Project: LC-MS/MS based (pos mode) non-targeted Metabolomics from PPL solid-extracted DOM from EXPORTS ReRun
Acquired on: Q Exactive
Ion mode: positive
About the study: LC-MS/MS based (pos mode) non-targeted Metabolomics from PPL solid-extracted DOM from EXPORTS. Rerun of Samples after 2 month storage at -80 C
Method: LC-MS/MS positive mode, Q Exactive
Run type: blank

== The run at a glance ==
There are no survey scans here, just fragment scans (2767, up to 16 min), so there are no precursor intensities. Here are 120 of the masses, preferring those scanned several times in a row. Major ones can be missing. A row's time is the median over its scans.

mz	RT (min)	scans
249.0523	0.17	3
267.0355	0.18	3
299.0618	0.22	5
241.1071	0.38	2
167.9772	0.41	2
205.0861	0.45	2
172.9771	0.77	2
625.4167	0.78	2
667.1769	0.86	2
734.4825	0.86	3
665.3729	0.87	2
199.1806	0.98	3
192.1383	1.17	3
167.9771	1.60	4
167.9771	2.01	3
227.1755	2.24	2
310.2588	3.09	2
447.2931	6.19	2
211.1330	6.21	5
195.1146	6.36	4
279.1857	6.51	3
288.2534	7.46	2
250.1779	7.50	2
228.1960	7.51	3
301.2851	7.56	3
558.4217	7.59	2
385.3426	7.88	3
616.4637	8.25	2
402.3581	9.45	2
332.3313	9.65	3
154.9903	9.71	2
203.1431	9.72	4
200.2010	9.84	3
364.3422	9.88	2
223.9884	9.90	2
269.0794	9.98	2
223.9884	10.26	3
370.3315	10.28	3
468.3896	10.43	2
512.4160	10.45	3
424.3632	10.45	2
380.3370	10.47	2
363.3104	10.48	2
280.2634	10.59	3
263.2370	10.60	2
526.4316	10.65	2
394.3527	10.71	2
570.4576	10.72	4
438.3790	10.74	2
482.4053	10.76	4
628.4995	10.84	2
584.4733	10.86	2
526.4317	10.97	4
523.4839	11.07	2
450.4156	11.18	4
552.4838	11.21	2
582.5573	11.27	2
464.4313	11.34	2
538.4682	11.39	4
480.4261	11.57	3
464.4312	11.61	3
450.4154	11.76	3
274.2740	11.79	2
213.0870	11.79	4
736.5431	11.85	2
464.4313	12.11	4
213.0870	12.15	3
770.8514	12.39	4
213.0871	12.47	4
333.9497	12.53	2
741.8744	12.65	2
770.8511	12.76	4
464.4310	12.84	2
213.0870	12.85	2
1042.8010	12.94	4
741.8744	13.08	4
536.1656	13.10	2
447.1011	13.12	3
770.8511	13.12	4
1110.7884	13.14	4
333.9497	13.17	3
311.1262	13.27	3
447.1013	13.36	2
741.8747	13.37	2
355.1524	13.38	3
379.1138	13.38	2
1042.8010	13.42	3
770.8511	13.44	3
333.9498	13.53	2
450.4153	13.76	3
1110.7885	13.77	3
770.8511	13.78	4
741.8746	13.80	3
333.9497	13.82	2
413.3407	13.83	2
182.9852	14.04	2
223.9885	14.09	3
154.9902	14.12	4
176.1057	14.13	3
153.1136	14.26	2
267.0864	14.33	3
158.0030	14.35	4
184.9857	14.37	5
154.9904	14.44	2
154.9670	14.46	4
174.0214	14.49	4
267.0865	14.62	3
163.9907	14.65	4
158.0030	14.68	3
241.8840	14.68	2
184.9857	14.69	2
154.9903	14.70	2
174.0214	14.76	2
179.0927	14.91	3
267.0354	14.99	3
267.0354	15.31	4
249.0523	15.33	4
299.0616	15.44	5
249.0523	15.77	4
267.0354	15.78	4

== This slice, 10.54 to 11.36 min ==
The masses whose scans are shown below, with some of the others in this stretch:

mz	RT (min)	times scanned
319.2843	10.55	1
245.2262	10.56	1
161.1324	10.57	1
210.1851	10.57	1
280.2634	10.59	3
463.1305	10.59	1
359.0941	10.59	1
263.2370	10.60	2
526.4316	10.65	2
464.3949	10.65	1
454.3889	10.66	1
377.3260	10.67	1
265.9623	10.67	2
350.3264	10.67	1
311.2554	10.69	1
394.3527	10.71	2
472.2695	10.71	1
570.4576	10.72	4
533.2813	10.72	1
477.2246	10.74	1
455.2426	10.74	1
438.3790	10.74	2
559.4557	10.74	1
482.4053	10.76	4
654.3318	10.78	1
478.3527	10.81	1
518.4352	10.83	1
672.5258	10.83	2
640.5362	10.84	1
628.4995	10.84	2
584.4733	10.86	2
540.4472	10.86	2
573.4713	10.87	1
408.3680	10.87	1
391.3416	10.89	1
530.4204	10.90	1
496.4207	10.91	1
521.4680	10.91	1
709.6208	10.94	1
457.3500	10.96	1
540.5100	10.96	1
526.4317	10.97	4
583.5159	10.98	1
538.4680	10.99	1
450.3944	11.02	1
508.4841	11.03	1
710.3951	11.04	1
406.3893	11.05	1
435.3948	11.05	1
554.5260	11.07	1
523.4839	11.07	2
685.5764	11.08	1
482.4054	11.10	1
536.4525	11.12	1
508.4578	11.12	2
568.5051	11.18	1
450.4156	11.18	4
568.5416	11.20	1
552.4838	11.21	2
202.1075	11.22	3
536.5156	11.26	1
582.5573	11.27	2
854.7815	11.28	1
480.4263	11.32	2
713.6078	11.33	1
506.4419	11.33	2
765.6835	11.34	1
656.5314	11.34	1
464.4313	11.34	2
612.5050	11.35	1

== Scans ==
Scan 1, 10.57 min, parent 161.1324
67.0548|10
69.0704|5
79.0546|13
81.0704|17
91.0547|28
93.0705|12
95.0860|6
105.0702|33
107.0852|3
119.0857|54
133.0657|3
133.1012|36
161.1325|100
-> Ion formula C12H17+; adduct and structure open. Possibly formed in the source.
Peak assignments:
- 161.1325: C12H17+ (precursor)
- 133.1012: C10H13+ loss of C2H4
- 119.0857: C9H11+ loss of C3H6
- 107.0852: C8H11+ loss of C4H6
- 105.0702: C8H9+ loss of C4H8
- 95.0860: C7H11+ loss of C5H6
- 93.0705: C7H9+ loss of C5H8
- 91.0547: C7H7+ loss of C5H10
- 81.0704: C6H9+ loss of C6H8
- 79.0546: C6H7+ loss of C6H10
- 69.0704: C5H9+ loss of C7H8
- 67.0548: C5H7+ loss of C7H10

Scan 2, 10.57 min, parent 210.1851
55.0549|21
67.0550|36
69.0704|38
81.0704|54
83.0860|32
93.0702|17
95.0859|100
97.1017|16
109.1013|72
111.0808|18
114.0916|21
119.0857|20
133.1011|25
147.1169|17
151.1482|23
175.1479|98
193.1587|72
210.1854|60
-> Ion formula C13H24NO+; adduct and structure open.
Peak assignments:
- 210.1854: C13H24NO+ (precursor)
- 193.1587: C13H21O+ loss of NH3
- 175.1479: C13H19+ loss of H2O + NH3
- 151.1482: C11H19+ loss of C2H5NO
- 147.1169: C11H15+
- 133.1011: C10H13+
- 114.0916: C6H12NO+ loss of C7H12
- 111.0808: C7H11O+ loss of C6H13N
- 109.1013: C8H13+
- 97.1017: C7H13+
- 95.0859: C7H11+
- 93.0702: C7H9+
- 83.0860: C6H11+
- 81.0704: C6H9+
- 69.0704: C5H9+
- 67.0550: C5H7+
- 55.0549: C4H7+

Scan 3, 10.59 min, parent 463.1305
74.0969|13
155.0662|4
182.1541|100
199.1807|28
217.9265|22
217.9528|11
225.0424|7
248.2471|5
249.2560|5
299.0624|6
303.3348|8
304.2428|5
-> Ion formula C23H22F3N2O3S+; adduct and structure open. A better scan would help confirm this.

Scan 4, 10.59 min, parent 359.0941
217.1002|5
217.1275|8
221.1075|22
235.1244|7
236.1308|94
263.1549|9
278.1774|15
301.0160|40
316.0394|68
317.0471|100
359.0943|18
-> Precursor loses C3H6 to 317.0471. Formula candidates: C14H20ClN4O3S+, score 0.10. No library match.

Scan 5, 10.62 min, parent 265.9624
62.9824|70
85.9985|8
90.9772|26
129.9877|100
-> Reads as inorganic or metal-containing ion.

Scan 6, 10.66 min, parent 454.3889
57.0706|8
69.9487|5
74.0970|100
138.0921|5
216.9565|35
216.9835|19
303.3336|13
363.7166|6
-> By mass alone: 138.0921 C8H12NO+, 74.0970 C4H12N+. No formula scored well. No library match.

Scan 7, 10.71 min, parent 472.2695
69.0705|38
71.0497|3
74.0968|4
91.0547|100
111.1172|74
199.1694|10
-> Ion formula C27H38NO6+; adduct and structure open. Likely class: Benzene and substituted derivatives.
Peak assignments:
- 199.1694: C12H23O2+
- 111.1172: C8H15+
- 91.0547: C7H7+
- 69.0705: C5H9+

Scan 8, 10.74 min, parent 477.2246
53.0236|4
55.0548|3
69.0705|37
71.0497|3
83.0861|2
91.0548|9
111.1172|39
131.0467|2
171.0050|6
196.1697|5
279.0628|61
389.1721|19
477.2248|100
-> [M+Na]+ of C27H34O6; a weak lead is CC(C)C(=O)OCC(C)(C)C(OC(=O)c1ccccc1C(=O)OCc1ccccc1)C(C)C or something close to it. Likely class: Benzene and substituted derivatives.
Peak assignments:
- 477.2248: C27H34NaO6+ (precursor)
- 279.0628: C15H12NaO4+
- 111.1172: C8H15+
- 91.0548: C7H7+
- 71.0497: C4H7O+
- 69.0705: C5H9+
- 55.0548: C4H7+

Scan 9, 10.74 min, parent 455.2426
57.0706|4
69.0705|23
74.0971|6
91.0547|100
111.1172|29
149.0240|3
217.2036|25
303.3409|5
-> Appears at about the same time as scan 8, and the two masses fit one molecule, C27H34O6, as [M+Na]+ there and [M+H]+ here. That would make the ion C27H35O6+.
Possible structures for C27H34O6 [M+H]+ (probability):
- CC(C)C(=O)OCC(C)(C)C(OC(=O)c1ccccc1C(=O)OCc1ccccc1)C(C)C: 0.46
- CCCC(=O)OCC(C)(C)C(OC(=O)c1ccccc1C(=O)OCc1ccccc1)C(C)C: 0.03
- something else: 0.51
Peak assignments:
- 111.1172: C8H15+
- 91.0547: C7H7+
- 69.0705: C5H9+

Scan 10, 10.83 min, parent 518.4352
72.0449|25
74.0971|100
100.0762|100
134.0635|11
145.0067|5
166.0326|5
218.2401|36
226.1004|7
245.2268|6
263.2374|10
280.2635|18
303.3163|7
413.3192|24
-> By mass alone: 100.0762 C5H10NO+, 74.0971 C4H12N+, 72.0449 C3H6NO+. No formula scored well. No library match.

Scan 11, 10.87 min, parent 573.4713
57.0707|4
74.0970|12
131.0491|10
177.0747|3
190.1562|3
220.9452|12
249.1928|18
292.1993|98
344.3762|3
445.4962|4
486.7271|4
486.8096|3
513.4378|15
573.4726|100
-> By mass alone: 131.0491 C9H7O+, 74.0970 C4H12N+. No formula scored well. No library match.

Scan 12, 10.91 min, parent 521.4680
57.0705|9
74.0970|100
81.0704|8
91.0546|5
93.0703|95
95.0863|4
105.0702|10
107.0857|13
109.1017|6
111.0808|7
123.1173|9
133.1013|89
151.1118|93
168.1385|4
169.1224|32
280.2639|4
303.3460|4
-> Formula candidates: C32H61N2O3+, score 0.79. Top candidate: [M+H]+ of C32H60N2O3. If C32H61N2O3+: assigned ions: 169.1224 C10H17O2+, 151.1118 C10H15O+, 133.1013 C10H13+, 123.1173 C9H15+, 111.0808 C7H11O+, 109.1017 C8H13+, 107.0857 C8H11+, 105.0702 C8H9+, 93.0703 C7H9+, 91.0546 C7H7+, 81.0704 C6H9+, 74.0970 C4H12N+, 57.0705 C4H9+. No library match.

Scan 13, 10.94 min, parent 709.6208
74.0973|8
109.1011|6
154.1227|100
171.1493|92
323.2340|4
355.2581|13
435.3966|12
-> By mass alone: 171.1493 C9H19N2O+, 154.1227 C9H16NO+, 109.1011 C8H13+. Formula candidates: C41H81N4O5+, score 0.23. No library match.

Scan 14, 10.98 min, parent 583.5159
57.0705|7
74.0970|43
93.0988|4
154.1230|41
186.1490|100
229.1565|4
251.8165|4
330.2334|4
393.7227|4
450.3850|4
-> By mass alone: 154.1230 C9H16NO+, 74.0970 C4H12N+, 57.0705 C4H9+. Formula candidates: C33H67N4O4+, score 0.20. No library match.

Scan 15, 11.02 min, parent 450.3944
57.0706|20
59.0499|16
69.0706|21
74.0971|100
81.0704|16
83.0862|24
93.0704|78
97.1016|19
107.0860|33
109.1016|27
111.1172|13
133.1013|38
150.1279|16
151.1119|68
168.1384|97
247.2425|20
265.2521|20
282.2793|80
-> Best ion formula, uncertain: C28H52NO3+.
Peak assignments:
- 282.2793: C18H36NO+
- 247.2425: C18H31+
- 168.1384: C10H18NO+
- 151.1119: C10H15O+
- 150.1279: C10H16N+
- 133.1013: C10H13+
- 111.1172: C8H15+
- 109.1016: C8H13+
- 107.0860: C8H11+
- 97.1016: C7H13+
- 93.0704: C7H9+
- 83.0862: C6H11+
- 81.0704: C6H9+
- 74.0971: C4H12N+
- 69.0706: C5H9+
- 59.0499: C3H7O+
- 57.0706: C4H9+

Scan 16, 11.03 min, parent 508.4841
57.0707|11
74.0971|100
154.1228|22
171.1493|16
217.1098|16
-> By mass alone: 171.1493 C9H19N2O+, 154.1228 C9H16NO+, 74.0971 C4H12N+. Formula candidates: C31H62N3O2+, score 0.44. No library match.

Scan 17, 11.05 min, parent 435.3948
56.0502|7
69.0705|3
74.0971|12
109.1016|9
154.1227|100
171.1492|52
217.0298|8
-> Ion formula C27H51N2O2+; adduct and structure open.
Peak assignments:
- 171.1492: C9H19N2O+
- 154.1227: C9H16NO+
- 109.1016: C8H13+
- 74.0971: C4H12N+
- 56.0502: C3H6N+

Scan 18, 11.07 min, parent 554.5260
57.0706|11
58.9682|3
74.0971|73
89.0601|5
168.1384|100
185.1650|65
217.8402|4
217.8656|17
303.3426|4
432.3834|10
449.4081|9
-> By mass alone: 168.1384 C10H18NO+, 89.0601 C4H9O2+, 74.0971 C4H12N+. Formula candidates: C33H68N3O3+, score 0.28. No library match.

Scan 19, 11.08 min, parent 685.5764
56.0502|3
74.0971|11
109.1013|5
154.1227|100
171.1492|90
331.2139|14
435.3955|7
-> By mass alone: 171.1492 C9H19N2O+, 154.1227 C9H16NO+, 109.1013 C8H13+, 74.0971 C4H12N+. No formula scored well. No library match.

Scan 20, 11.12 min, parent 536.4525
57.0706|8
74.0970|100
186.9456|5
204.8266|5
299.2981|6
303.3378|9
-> Ion formula C29H62NO7+; adduct and structure open. Another ion of the same compound would help confirm this.
Peak assignments:
- 74.0970: C4H12N+
- 57.0706: C4H9+

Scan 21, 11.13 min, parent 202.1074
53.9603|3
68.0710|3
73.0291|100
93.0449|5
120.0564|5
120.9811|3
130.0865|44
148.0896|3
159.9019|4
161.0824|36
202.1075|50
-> Ion formula C9H16NO4+; adduct and structure open. A better scan would help confirm this.
Peak assignments:
- 202.1075: C9H16NO4+ (precursor)
- 130.0865: C6H12NO2+ loss of C3H4O2
- 73.0291: C3H5O2+

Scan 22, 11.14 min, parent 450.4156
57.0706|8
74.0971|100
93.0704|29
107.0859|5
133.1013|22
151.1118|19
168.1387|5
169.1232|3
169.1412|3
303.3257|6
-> By mass alone: 168.1387 C10H18NO+, 151.1118 C10H15O+, 133.1013 C10H13+, 93.0704 C7H9+, 74.0971 C4H12N+. No formula scored well. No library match.

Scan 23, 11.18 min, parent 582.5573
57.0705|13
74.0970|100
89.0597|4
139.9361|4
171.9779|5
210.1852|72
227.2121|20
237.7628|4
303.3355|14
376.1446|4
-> By mass alone: 74.0970 C4H12N+, 57.0705 C4H9+. No formula scored well. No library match.

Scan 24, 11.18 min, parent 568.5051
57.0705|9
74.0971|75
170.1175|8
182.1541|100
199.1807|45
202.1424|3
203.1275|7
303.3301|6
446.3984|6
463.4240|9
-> By mass alone: 74.0971 C4H12N+, 57.0705 C4H9+. Formula candidates: C33H66N3O4+, score 0.24. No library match.

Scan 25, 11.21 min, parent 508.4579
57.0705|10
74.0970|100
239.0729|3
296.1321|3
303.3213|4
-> By mass alone: 74.0970 C4H12N+, 57.0705 C4H9+. No formula scored well. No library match.

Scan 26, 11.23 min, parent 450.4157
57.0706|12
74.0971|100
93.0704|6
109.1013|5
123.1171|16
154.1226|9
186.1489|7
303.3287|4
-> By mass alone: 154.1226 C9H16NO+, 123.1171 C9H15+, 109.1013 C8H13+, 93.0704 C7H9+, 74.0971 C4H12N+. No formula scored well. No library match.

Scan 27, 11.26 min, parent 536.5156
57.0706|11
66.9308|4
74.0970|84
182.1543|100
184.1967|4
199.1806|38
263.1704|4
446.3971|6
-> By mass alone: 74.0970 C4H12N+. Formula candidates: C33H66N3O2+, score 0.35. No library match.

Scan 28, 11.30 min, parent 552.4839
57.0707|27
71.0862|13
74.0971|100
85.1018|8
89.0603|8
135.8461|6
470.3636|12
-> Best ion formula, uncertain: C30H66NO7+. This spectrum alone may not be enough to confirm it.
Peak assignments:
- 85.1018: C6H13+
- 71.0862: C5H11+
- 57.0707: C4H9+

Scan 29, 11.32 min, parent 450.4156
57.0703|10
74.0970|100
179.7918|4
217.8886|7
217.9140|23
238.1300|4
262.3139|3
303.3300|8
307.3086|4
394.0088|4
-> By mass alone: 74.0970 C4H12N+, 57.0703 C4H9+. No formula scored well. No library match.

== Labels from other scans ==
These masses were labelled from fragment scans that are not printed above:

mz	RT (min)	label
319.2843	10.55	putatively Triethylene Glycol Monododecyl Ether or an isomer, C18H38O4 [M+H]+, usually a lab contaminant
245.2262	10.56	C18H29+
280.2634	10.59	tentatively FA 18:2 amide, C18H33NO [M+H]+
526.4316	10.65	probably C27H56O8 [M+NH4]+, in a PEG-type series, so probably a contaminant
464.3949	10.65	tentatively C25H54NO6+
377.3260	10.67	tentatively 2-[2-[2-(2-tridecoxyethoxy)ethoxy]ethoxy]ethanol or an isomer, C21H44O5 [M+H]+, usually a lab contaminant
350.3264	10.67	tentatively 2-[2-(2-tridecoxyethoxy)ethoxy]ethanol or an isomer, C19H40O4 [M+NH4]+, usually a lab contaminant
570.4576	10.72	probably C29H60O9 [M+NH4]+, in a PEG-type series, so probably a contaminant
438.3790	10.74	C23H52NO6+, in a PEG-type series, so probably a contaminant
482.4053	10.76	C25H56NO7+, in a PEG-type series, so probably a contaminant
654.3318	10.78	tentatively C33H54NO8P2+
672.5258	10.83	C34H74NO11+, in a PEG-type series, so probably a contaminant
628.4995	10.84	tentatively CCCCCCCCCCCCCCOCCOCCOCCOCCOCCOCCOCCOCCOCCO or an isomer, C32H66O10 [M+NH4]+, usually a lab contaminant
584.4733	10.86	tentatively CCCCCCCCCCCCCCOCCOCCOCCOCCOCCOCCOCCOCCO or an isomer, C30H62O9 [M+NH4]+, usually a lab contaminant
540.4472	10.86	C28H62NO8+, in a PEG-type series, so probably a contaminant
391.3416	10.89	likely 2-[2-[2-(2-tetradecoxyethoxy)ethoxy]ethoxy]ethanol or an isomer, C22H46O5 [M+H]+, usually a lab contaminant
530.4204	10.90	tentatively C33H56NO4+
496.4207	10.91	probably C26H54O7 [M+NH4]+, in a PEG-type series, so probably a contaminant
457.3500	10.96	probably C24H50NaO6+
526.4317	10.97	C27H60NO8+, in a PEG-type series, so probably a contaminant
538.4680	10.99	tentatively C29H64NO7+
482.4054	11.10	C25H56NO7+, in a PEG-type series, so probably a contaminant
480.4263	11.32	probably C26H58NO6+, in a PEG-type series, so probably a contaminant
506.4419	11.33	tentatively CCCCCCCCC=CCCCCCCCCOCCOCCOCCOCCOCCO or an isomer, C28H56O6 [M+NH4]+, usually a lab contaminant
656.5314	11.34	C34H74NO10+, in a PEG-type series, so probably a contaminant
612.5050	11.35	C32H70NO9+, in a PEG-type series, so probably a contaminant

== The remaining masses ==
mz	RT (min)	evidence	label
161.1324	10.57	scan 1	C12H17+
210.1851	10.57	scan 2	C13H24NO+
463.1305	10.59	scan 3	probably C23H22F3N2O3S+
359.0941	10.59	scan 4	unlabelled
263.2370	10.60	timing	probably [M+H-NH3]+ of the molecule that gives 280.2634 (tentatively FA 18:2 amide)
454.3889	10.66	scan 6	unlabelled
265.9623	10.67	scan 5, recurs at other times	probably an inorganic or metal-containing ion (perhaps background, or a peak's tail)
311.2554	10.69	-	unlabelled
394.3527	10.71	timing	probably [M+NH4]+ of the molecule that gives 377.3260 (C21H44O5), usually a lab contaminant
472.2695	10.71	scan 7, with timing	probably [M+NH4]+ of the molecule that gives 477.2246 (C27H34O6), usually a lab contaminant
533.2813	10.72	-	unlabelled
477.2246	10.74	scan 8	tentatively CC(C)C(=O)OCC(C)(C)C(OC(=O)c1ccccc1C(=O)OCc1ccccc1)C(C)C or an isomer, C27H34O6 [M+Na]+, usually a lab contaminant
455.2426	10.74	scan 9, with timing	probably [M+H]+ of the molecule that gives 477.2246 (C27H34O6), usually a lab contaminant
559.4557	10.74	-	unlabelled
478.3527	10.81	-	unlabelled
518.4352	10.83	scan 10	unlabelled
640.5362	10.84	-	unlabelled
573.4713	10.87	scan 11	unlabelled
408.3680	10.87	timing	probably [M+NH4]+ of the molecule that gives 391.3416 (C22H46O5), usually a lab contaminant
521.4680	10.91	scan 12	unlabelled
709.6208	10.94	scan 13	unlabelled
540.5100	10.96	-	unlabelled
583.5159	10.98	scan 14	unlabelled
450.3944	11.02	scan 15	tentatively C28H52NO3+
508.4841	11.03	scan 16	unlabelled
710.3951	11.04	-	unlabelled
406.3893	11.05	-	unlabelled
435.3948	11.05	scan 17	C27H51N2O2+
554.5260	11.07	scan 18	unlabelled
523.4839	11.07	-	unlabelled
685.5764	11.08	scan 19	unlabelled
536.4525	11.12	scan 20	probably C29H62NO7+
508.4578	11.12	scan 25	unlabelled
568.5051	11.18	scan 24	unlabelled
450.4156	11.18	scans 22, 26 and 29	unlabelled
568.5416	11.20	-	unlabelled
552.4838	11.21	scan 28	tentatively C30H66NO7+
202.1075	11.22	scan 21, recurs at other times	probably C9H16NO4+ (perhaps background, or a peak's tail)
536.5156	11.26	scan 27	unlabelled
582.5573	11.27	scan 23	unlabelled
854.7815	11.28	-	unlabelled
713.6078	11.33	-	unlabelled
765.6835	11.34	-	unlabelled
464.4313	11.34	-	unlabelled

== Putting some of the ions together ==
- At 10.59 min, 2 masses probably come from one molecule, tentatively FA 18:2 amide (C18H33NO): 280.2634 [M+H]+ and 263.2370 [M+H-NH3]+.
- At 10.67 min, 2 masses probably come from one molecule, tentatively 2-[2-[2-(2-tridecoxyethoxy)ethoxy]ethoxy]ethanol or an isomer (C21H44O5), usually a lab contaminant: 377.3260 [M+H]+ and 394.3527 [M+NH4]+.
- At 10.74 min, 3 masses probably come from one molecule, tentatively CC(C)C(=O)OCC(C)(C)C(OC(=O)c1ccccc1C(=O)OCc1ccccc1)C(C)C or an isomer (C27H34O6), usually a lab contaminant: 477.2246 [M+Na]+, 455.2426 [M+H]+ and 472.2695 [M+NH4]+.
- At 10.89 min, 2 masses probably come from one molecule, likely 2-[2-[2-(2-tetradecoxyethoxy)ethoxy]ethoxy]ethanol or an isomer (C22H46O5), usually a lab contaminant: 391.3416 [M+H]+ and 408.3680 [M+NH4]+.